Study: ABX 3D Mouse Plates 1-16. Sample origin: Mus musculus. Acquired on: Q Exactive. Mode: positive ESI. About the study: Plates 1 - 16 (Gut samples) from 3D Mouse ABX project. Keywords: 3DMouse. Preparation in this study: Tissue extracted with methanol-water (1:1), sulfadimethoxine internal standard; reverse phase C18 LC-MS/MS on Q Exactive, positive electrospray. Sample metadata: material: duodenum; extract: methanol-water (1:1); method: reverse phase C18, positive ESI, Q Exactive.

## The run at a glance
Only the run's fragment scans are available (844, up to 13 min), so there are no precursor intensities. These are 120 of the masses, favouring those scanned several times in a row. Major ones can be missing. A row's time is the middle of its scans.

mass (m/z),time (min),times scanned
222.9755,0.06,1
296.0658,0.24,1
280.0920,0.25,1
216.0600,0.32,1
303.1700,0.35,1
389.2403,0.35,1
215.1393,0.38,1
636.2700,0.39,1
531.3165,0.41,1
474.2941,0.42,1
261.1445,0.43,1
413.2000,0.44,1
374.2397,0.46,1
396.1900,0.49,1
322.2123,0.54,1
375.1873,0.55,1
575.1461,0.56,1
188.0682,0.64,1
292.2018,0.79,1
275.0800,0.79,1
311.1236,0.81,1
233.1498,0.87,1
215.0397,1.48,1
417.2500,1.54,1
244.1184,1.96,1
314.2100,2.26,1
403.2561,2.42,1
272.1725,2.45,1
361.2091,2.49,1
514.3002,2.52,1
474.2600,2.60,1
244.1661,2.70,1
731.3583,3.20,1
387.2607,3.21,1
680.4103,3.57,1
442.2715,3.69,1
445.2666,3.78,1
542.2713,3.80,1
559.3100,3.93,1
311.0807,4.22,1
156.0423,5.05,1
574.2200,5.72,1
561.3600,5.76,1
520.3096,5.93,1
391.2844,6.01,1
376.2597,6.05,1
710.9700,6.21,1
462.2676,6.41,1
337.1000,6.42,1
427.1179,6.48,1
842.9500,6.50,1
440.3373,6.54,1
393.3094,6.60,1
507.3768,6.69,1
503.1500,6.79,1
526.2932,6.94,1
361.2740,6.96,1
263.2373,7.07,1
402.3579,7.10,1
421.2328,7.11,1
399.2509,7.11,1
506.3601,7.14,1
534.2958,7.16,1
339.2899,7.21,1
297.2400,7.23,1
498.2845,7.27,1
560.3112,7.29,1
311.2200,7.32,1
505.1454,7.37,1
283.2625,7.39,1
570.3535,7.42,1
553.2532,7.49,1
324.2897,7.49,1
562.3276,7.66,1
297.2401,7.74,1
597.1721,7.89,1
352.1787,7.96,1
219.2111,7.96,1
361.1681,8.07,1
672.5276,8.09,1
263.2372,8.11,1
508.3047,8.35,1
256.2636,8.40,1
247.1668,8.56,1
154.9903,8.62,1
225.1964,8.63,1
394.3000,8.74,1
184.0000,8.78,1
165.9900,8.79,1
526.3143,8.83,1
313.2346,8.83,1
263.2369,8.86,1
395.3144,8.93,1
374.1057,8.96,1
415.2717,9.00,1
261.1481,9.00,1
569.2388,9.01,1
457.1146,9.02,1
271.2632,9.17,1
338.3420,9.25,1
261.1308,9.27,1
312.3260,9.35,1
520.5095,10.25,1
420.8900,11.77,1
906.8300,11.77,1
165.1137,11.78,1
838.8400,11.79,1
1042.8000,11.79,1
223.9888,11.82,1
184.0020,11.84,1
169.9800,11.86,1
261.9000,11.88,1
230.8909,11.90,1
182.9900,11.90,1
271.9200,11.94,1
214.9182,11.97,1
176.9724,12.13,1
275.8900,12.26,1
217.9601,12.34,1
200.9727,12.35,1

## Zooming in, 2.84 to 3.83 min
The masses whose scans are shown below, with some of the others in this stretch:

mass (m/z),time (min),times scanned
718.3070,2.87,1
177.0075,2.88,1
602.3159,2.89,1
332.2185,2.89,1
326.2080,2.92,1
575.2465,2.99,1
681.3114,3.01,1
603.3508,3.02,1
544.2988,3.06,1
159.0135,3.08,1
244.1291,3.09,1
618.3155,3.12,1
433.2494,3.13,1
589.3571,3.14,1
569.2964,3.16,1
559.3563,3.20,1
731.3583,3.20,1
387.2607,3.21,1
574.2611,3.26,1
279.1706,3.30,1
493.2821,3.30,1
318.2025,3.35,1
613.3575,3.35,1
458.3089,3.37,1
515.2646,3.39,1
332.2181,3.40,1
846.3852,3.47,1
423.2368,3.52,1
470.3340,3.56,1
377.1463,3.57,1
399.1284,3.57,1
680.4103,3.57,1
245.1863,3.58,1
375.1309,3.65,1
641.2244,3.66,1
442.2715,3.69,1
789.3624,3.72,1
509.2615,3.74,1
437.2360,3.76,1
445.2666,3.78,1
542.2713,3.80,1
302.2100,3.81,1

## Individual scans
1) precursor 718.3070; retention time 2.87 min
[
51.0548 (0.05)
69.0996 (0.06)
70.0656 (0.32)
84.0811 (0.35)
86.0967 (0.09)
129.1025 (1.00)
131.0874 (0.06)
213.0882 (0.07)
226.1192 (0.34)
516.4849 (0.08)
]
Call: Tentative composition C29H48N7O12S+.
Annotated peaks: m/z 226.1192 C10H16N3O3+ | m/z 129.1025 C6H13N2O+ | m/z 86.0967 C5H12N+ | m/z 84.0811 C5H10N+ | m/z 70.0656 C4H8N+

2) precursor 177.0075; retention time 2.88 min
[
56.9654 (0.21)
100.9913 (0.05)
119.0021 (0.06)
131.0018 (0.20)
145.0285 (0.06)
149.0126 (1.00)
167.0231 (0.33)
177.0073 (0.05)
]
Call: Likely calcium adduct ion: CaC4H9O5+.

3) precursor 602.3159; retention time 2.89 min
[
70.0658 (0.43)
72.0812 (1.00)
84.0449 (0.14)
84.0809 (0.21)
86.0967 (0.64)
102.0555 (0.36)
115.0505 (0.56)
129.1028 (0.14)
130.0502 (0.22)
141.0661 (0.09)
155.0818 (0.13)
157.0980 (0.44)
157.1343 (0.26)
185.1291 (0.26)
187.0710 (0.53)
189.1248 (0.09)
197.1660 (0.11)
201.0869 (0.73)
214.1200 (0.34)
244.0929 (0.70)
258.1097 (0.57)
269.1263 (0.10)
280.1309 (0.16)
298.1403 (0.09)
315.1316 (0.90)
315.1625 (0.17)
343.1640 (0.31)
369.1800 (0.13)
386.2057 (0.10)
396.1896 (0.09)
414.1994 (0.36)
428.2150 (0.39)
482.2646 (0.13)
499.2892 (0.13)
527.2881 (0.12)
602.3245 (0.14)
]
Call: C25H44N7O10+; most likely C25H43N7O10 as [M+H]+. No structure assigned. Class: Polypeptides.
Annotated peaks: m/z 499.2892 C22H39N6O7+ | m/z 428.2150 C18H30N5O7+ | m/z 414.1994 C17H28N5O7+ | m/z 396.1896 C17H26N5O6+ | m/z 369.1800 C18H27NO7+• | m/z 343.1640 C16H25NO7+• | m/z 315.1625 C8H23N6O7+ | m/z 298.1403 C13H20N3O5+ | m/z 280.1309 C14H14N7+ | m/z 269.1263 C13H19NO5+• | m/z 244.0929 C9H14N3O5+ | m/z 201.0869 C8H13N2O4+ | m/z 197.1660 C11H21N2O+ | m/z 187.0710 C7H11N2O4+ | m/z 185.1291 C9H17N2O2+ | m/z 157.1343 C8H17N2O+ | m/z 157.0980 C7H13N2O2+ | m/z 155.0818 C7H11N2O2+ | m/z 141.0661 C6H9N2O2+ | m/z 130.0502 C5H8NO3+ | m/z 129.1028 C6H13N2O+ | m/z 115.0505 C4H7N2O2+ | m/z 102.0555 C4H8NO2+ | m/z 86.0967 C5H12N+ | m/z 84.0809 C5H10N+ | m/z 84.0449 C4H6NO+ | m/z 72.0812 C4H10N+ | m/z 70.0658 C4H8N+

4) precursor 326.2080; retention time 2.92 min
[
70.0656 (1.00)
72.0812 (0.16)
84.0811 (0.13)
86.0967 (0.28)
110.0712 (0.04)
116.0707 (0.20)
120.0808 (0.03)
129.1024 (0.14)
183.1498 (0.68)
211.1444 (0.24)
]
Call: [M+H]+ of C16H27N3O4; a weak lead is Pro-Ile-Pro, CCC(C)C(NC(=O)C1CCCN1)C(=O)N1CCCC1C(=O)O or something close to it.
Candidates for C16H27N3O4 [M+H]+, with the chance of each: Pro-Ile-Pro, CCC(C)C(NC(=O)C1CCCN1)C(=O)N1CCCC1C(=O)O (39%) | Pro-Leu-Pro, CC(C)CC(NC(=O)C1CCCN1)C(=O)N1CCCC1C(=O)O (7%) | Ile-Pro-Pro, CCC(C)C(N)C(=O)N1CCCC1C(=O)N1CCCC1C(=O)O (4%) | none of these (50%)
Annotated peaks: m/z 211.1444 C11H19N2O2+ | m/z 183.1498 C10H19N2O+ | m/z 129.1024 C6H13N2O+ | m/z 116.0707 C5H10NO2+ | m/z 110.0712 C5H8N3+ | m/z 86.0967 C5H12N+ | m/z 84.0811 C5H10N+ | m/z 72.0812 C4H10N+ | m/z 70.0656 C4H8N+

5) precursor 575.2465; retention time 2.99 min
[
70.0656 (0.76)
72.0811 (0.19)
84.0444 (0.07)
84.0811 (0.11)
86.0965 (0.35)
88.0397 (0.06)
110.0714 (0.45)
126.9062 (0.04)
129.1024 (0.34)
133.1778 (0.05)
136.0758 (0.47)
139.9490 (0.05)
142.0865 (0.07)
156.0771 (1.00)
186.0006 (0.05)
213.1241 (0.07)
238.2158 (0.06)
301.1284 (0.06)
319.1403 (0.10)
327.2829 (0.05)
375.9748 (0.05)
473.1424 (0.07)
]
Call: C26H35N6O9+; most likely C26H34N6O9 as [M+H]+. No structure assigned. Class: Polypeptides.
Candidates for C26H34N6O9 [M+H]+, with the chance of each: CC(=O)NC(C(=O)NC(CC(=O)O)C(=O)NC(Cc1ccc(O)cc1)C(=O)NC(Cc1cnc[nH]1)C(=O)O)C(C)C (in silico) (11%) | none of these (89%)
Annotated peaks: m/z 473.1424 C20H21N6O8+ | m/z 301.1284 C14H21O7+ | m/z 213.1241 C10H17N2O3+ | m/z 156.0771 C6H10N3O2+ | m/z 142.0865 C7H12NO2+ | m/z 136.0758 C8H10NO+ | m/z 129.1024 C6H13N2O+ | m/z 110.0714 C5H8N3+ | m/z 88.0397 C3H6NO2+ | m/z 86.0965 C5H12N+ | m/z 84.0811 C5H10N+ | m/z 84.0444 C4H6NO+ | m/z 72.0811 C4H10N+ | m/z 70.0656 C4H8N+

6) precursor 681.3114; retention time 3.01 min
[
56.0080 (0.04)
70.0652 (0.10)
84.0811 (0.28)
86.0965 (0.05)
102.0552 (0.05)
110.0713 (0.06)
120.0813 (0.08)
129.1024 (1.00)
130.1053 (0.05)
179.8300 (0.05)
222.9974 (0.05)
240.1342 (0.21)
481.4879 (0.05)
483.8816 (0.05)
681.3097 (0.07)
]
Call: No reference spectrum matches. Formula candidates: C33H46N4NaO10+ 0.08. By mass alone: 129.1024 C6H13N2O+, 120.0813 C8H10N+, 110.0713 C5H8N3+, 102.0552 C4H8NO2+, 84.0811 C5H10N+, 70.0652 C4H8N+.

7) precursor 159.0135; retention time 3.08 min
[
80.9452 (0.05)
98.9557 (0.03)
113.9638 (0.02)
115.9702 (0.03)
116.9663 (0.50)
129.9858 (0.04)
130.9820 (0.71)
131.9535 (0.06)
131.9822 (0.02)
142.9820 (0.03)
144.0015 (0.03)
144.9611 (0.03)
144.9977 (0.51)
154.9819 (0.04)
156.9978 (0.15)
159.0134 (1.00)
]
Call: Reads as inorganic or metal-containing ion.

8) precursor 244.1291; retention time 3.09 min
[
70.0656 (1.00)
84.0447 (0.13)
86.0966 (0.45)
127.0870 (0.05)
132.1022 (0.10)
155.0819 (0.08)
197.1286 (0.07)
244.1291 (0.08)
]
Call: [M+H]+ of C10H17N3O4; a weak lead is Pro-Gly-Ala, CC(NC(=O)CNC(=O)C1CCCN1)C(=O)O or something close to it.
Candidates for C10H17N3O4 [M+H]+, with the chance of each: Pro-Gly-Ala, CC(NC(=O)CNC(=O)C1CCCN1)C(=O)O (27%) | none of these (73%)
Annotated peaks: m/z 244.1291 C10H18N3O4+ (precursor) | m/z 155.0819 C7H11N2O2+ | m/z 132.1022 C6H14NO2+ | m/z 127.0870 C6H11N2O+ | m/z 86.0966 C5H12N+ | m/z 84.0447 C4H6NO+ | m/z 70.0656 C4H8N+

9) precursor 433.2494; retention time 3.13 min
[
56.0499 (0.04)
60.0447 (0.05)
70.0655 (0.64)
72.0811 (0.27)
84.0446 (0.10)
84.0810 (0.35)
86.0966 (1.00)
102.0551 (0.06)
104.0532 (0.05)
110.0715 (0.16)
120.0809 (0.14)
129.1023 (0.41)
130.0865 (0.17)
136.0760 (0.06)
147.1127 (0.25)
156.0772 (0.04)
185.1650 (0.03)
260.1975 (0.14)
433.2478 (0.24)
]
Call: C19H37N4O5S+; most likely C19H36N4O5S as [M+H]+. No structure assigned. Class: Polypeptides.
Annotated peaks: m/z 433.2478 C19H37N4O5S+ (precursor) | m/z 260.1975 C12H26N3O3+ | m/z 147.1127 C6H15N2O2+ | m/z 136.0760 C8H10NO+ | m/z 130.0865 C6H12NO2+ | m/z 129.1023 C6H13N2O+ | m/z 120.0809 C8H10N+ | m/z 110.0715 C5H8N3+ | m/z 104.0532 C4H10NS+ | m/z 102.0551 C4H8NO2+ | m/z 86.0966 C5H12N+ | m/z 84.0810 C5H10N+ | m/z 84.0446 C4H6NO+ | m/z 72.0811 C4H10N+ | m/z 70.0655 C4H8N+ | m/z 60.0447 C2H6NO+

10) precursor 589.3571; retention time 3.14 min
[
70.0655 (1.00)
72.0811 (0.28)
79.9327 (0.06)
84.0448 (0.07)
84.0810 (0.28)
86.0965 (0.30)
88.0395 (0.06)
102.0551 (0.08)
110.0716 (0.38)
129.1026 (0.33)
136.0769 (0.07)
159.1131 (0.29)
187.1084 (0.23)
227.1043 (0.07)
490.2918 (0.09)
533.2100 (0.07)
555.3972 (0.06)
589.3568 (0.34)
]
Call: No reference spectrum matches. Formula candidates: C26H49N6O9+ 0.09. By mass alone: 159.1131 C7H15N2O2+, 129.1026 C6H13N2O+, 110.0716 C5H8N3+, 102.0551 C4H8NO2+, 88.0395 C3H6NO2+, 86.0965 C5H12N+, 84.0810 C5H10N+, 84.0448 C4H6NO+, 72.0811 C4H10N+, 70.0655 C4H8N+.

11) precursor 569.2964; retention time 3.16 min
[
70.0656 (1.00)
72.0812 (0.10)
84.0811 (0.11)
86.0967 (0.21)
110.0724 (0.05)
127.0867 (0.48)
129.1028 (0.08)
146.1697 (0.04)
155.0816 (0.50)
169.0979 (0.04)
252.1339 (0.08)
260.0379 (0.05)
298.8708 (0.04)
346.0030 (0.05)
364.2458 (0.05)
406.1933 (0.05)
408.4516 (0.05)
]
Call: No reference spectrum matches. No formula scored well. By mass alone: 155.0816 C7H11N2O2+, 129.1028 C6H13N2O+, 127.0867 C6H11N2O+, 86.0967 C5H12N+, 84.0811 C5H10N+, 72.0812 C4H10N+, 70.0656 C4H8N+.

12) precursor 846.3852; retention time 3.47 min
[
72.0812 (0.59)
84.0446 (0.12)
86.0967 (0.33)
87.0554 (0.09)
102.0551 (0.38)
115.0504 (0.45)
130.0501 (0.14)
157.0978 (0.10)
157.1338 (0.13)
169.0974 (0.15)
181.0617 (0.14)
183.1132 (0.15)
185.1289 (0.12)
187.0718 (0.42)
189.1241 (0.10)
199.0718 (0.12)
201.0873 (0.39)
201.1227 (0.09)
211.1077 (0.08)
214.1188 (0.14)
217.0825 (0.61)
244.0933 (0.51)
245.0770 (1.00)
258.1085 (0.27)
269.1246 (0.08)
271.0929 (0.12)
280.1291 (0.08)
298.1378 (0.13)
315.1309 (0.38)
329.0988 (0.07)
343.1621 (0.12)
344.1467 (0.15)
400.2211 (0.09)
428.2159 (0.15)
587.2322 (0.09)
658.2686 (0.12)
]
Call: C34H56N9O16+; most likely C34H55N9O16 as [M+H]+. No structure assigned. Class: Polypeptides.
Annotated peaks: m/z 658.2686 C26H40N7O13+ | m/z 298.1378 C9H16N9O3+ | m/z 280.1291 C13H18N3O4+ | m/z 271.0929 C11H15N2O6+ | m/z 258.1085 C10H16N3O5+ | m/z 245.0770 C9H13N2O6+ | m/z 244.0933 C9H14N3O5+ | m/z 217.0825 C8H13N2O5+ | m/z 214.1188 C9H16N3O3+ | m/z 211.1077 C10H15N2O3+ | m/z 201.0873 C8H13N2O4+ | m/z 199.0718 C8H11N2O4+ | m/z 189.1241 C8H17N2O3+ | m/z 187.0718 C7H11N2O4+ | m/z 185.1289 C9H17N2O2+ | m/z 183.1132 C9H15N2O2+ | m/z 181.0617 C8H9N2O3+ | m/z 169.0974 C8H13N2O2+ | m/z 157.1338 C8H17N2O+ | m/z 157.0978 C7H13N2O2+ | m/z 130.0501 C5H8NO3+ | m/z 115.0504 C4H7N2O2+ | m/z 102.0551 C4H8NO2+ | m/z 87.0554 C3H7N2O+ | m/z 86.0967 C5H12N+ | m/z 84.0446 C4H6NO+ | m/z 72.0812 C4H10N+

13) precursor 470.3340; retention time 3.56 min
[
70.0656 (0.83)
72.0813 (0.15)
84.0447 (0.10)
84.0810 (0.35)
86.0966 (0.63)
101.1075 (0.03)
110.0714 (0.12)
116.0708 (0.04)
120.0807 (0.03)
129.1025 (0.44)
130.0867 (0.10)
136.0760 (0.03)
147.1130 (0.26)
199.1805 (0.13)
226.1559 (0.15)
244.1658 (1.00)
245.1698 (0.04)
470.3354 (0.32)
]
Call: The ion is C23H44N5O5+. Class: Polypeptides.
Annotated peaks: m/z 470.3354 C23H44N5O5+ (precursor) | m/z 244.1658 C11H22N3O3+ | m/z 226.1559 C11H20N3O2+ | m/z 199.1805 C11H23N2O+ | m/z 147.1130 C6H15N2O2+ | m/z 130.0867 C6H12NO2+ | m/z 129.1025 C6H13N2O+ | m/z 116.0708 C5H10NO2+ | m/z 110.0714 C5H8N3+ | m/z 86.0966 C5H12N+ | m/z 84.0810 C5H10N+ | m/z 84.0447 C4H6NO+ | m/z 72.0813 C4H10N+ | m/z 70.0656 C4H8N+

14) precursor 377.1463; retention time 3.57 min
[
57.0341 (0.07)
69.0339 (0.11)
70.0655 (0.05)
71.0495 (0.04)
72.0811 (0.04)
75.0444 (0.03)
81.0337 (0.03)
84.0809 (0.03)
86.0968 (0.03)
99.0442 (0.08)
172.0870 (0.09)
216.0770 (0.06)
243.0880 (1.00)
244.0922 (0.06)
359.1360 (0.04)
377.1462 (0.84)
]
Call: [M+H]+, C17H20N4O6, Cc1cc2nc3c(=O)[nH]c(=O)nc-3n(CC(O)C(O)C(O)CO)c2cc1C, Riboflavin [level 2]. (Organoheterocyclic compounds > Pteridines and derivatives).
Annotated peaks: m/z 377.1462 C17H21N4O6+ (precursor) | m/z 359.1360 C17H19N4O5+ | m/z 243.0880 C12H11N4O2+ (piece *n1c2nc(=O)[nH]c(=O)c-2nc2cc(C)c(C)cc21) | m/z 216.0770 C11H10N3O2+ | m/z 172.0870 C10H10N3+ | m/z 99.0442 C5H7O2+ | m/z 81.0337 C5H5O+ | m/z 75.0444 C3H7O2+ | m/z 71.0495 C4H7O+ | m/z 69.0339 C4H5O+ | m/z 57.0341 C3H5O+

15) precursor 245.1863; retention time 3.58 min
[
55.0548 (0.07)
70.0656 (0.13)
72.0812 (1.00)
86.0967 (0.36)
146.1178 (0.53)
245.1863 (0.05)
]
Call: C12H25N2O3+; most likely C12H24N2O3 as [M+H]+. No structure assigned. Class: Carboxylic acids and derivatives.
Annotated peaks: m/z 245.1863 C12H25N2O3+ (precursor) | m/z 146.1178 C7H16NO2+ | m/z 86.0967 C5H12N+ | m/z 72.0812 C4H10N+ | m/z 70.0656 C4H8N+ | m/z 55.0548 C4H7+

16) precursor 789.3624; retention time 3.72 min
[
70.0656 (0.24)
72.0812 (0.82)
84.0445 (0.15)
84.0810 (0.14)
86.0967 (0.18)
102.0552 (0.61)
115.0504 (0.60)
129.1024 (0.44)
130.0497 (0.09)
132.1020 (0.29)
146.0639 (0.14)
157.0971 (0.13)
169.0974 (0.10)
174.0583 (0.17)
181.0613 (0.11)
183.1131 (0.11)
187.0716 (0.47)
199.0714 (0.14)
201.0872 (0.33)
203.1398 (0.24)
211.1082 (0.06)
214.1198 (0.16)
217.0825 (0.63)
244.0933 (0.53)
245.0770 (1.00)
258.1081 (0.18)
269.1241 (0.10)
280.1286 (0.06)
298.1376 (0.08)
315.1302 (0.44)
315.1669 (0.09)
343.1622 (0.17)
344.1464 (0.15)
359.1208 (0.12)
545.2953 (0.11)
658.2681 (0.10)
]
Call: C32H53N8O15+; most likely C32H52N8O15 as [M+H]+. No structure assigned.
Annotated peaks: m/z 658.2681 C26H40N7O13+ | m/z 315.1669 C13H23N4O5+ | m/z 258.1081 C10H16N3O5+ | m/z 245.0770 C9H13N2O6+ | m/z 244.0933 C9H14N3O5+ | m/z 217.0825 C8H13N2O5+ | m/z 214.1198 C9H16N3O3+ | m/z 211.1082 C10H15N2O3+ | m/z 203.1398 C9H19N2O3+ | m/z 201.0872 C8H13N2O4+ | m/z 199.0714 C8H11N2O4+ | m/z 187.0716 C7H11N2O4+ | m/z 183.1131 C9H15N2O2+ | m/z 181.0613 C8H9N2O3+ | m/z 169.0974 C8H13N2O2+ | m/z 157.0971 C7H13N2O2+ | m/z 132.1020 C6H14NO2+ | m/z 130.0497 C5H8NO3+ | m/z 129.1024 C6H13N2O+ | m/z 115.0504 C4H7N2O2+ | m/z 102.0552 C4H8NO2+ | m/z 86.0967 C5H12N+ | m/z 84.0810 C5H10N+ | m/z 84.0445 C4H6NO+ | m/z 72.0812 C4H10N+ | m/z 70.0656 C4H8N+

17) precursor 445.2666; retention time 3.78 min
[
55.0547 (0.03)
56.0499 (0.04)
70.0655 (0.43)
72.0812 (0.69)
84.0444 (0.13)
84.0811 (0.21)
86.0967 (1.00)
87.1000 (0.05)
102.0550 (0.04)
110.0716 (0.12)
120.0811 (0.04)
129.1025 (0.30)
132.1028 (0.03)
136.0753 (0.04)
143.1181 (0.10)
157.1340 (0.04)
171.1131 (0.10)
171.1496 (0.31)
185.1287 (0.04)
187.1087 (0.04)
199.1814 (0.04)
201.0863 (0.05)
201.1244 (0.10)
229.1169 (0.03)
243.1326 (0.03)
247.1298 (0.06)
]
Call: C20H37N4O7+; most likely C20H36N4O7 as [M+H]+. No structure assigned.
Candidates for C20H36N4O7 [M+H]+, with the chance of each: CCC(C)C(NC(=O)C(C)NC(=O)C(CCC(=O)O)NC(=O)C(N)CC(C)C)C(=O)O (in silico) (10%) | none of these (90%)
Annotated peaks: m/z 247.1298 C10H19N2O5+ | m/z 201.1244 C9H17N2O3+ | m/z 199.1814 C11H23N2O+ | m/z 171.1496 C9H19N2O+ | m/z 171.1131 C8H15N2O2+ | m/z 157.1340 C8H17N2O+ | m/z 143.1181 C7H15N2O+ | m/z 129.1025 C6H13N2O+ | m/z 110.0716 C5H8N3+ | m/z 102.0550 C4H8NO2+ | m/z 86.0967 C5H12N+ | m/z 84.0811 C5H10N+ | m/z 84.0444 C4H6NO+ | m/z 72.0812 C4H10N+ | m/z 70.0655 C4H8N+

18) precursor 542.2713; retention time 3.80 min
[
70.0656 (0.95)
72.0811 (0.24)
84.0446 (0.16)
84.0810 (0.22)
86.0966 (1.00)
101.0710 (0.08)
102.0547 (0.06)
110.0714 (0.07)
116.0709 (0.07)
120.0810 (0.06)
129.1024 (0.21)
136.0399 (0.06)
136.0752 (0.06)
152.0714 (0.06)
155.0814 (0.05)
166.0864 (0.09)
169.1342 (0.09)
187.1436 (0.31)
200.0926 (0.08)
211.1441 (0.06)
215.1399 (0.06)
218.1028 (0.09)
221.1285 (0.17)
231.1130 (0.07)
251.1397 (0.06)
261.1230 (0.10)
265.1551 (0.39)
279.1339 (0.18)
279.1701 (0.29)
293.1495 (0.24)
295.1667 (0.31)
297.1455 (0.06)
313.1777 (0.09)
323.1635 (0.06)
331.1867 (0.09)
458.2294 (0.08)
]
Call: C25H40N3O10+; most likely C25H39N3O10 as [M+H]+. No structure assigned. Class: Carboxylic acids and derivatives.
Candidates for C25H39N3O10 [M+H]+, with the chance of each: CCC(C)C(NC(=O)C(NCC(=O)C(O)C(O)C(O)CO)C(C)O)C(=O)NC(Cc1ccccc1)C(=O)O (in silico) (17%) | none of these (83%)
Annotated peaks: m/z 458.2294 C24H32N3O6+ | m/z 331.1867 C15H27N2O6+ | m/z 297.1455 C14H21N2O5+ | m/z 295.1667 C15H23N2O4+ | m/z 293.1495 C15H21N2O4+ | m/z 279.1701 C15H23N2O3+ | m/z 279.1339 C14H19N2O4+ | m/z 265.1551 C14H21N2O3+ | m/z 261.1230 C14H17N2O3+ | m/z 251.1397 C13H19N2O3+ | m/z 231.1130 C13H15N2O2+ | m/z 221.1285 C12H17N2O2+ | m/z 218.1028 C9H16NO5+ | m/z 215.1399 C10H19N2O3+ | m/z 211.1441 C11H19N2O2+ | m/z 200.0926 C9H14NO4+ | m/z 187.1436 C9H19N2O2+ | m/z 169.1342 C9H17N2O+ | m/z 166.0864 C9H12NO2+ | m/z 155.0814 C7H11N2O2+ | m/z 152.0714 C8H10NO2+ | m/z 136.0752 C8H10NO+ | m/z 136.0399 C7H6NO2+ | m/z 129.1024 C6H13N2O+ | m/z 120.0810 C8H10N+ | m/z 116.0709 C5H10NO2+ | m/z 110.0714 C5H8N3+ | m/z 102.0547 C4H8NO2+ | m/z 101.0710 C4H9N2O+ | m/z 86.0966 C5H12N+ | m/z 84.0810 C5H10N+ | m/z 84.0446 C4H6NO+ | m/z 72.0811 C4H10N+ | m/z 70.0656 C4H8N+

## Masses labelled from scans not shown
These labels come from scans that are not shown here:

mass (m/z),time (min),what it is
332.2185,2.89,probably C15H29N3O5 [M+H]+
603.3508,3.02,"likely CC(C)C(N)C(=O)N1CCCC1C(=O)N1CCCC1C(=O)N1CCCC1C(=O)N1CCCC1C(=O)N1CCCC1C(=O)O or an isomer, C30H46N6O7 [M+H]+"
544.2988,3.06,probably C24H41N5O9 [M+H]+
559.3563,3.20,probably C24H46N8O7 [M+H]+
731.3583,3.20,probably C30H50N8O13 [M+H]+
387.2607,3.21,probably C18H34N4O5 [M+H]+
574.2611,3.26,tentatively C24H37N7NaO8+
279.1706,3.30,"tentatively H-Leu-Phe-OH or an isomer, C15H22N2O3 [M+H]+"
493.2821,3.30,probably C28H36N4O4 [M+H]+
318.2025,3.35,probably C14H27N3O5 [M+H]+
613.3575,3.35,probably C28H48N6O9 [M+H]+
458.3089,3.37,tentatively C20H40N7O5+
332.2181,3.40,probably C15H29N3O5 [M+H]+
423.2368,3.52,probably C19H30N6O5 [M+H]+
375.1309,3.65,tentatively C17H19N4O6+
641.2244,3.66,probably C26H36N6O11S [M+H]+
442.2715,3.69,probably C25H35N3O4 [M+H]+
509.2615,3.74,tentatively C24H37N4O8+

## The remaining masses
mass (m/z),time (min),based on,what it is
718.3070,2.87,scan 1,tentatively C29H48N7O12S+
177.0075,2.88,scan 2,probably a calcium adduct ion
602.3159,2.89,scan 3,probably C25H43N7O10 [M+H]+
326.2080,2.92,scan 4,"tentatively Pro-Ile-Pro or an isomer, C16H27N3O4 [M+H]+"
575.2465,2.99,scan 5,probably C26H34N6O9 [M+H]+
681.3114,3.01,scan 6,no label
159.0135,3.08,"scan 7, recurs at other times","probably an inorganic or metal-containing ion (perhaps background, or a peak's tail)"
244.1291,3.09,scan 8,"tentatively Pro-Gly-Ala or an isomer, C10H17N3O4 [M+H]+"
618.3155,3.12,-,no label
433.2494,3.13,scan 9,probably C19H36N4O5S [M+H]+
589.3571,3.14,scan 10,no label
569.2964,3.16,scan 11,no label
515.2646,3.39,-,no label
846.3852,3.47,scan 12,probably C34H55N9O16 [M+H]+
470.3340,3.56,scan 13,C23H44N5O5+
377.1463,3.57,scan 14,"putatively Riboflavin, C17H20N4O6 [M+H]+"
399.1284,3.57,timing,probably [M+Na]+ of the molecule that gives 377.1463 (putatively Riboflavin)
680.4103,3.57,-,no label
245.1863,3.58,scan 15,probably C12H24N2O3 [M+H]+
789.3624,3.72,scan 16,probably C32H52N8O15 [M+H]+
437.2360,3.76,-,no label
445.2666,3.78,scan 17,probably C20H36N4O7 [M+H]+
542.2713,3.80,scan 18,probably C25H39N3O10 [M+H]+
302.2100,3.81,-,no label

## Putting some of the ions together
- At 3.57 min, 2 masses probably come from one molecule, putatively Riboflavin (C17H20N4O6): 377.1463 [M+H]+ and 399.1284 [M+Na]+.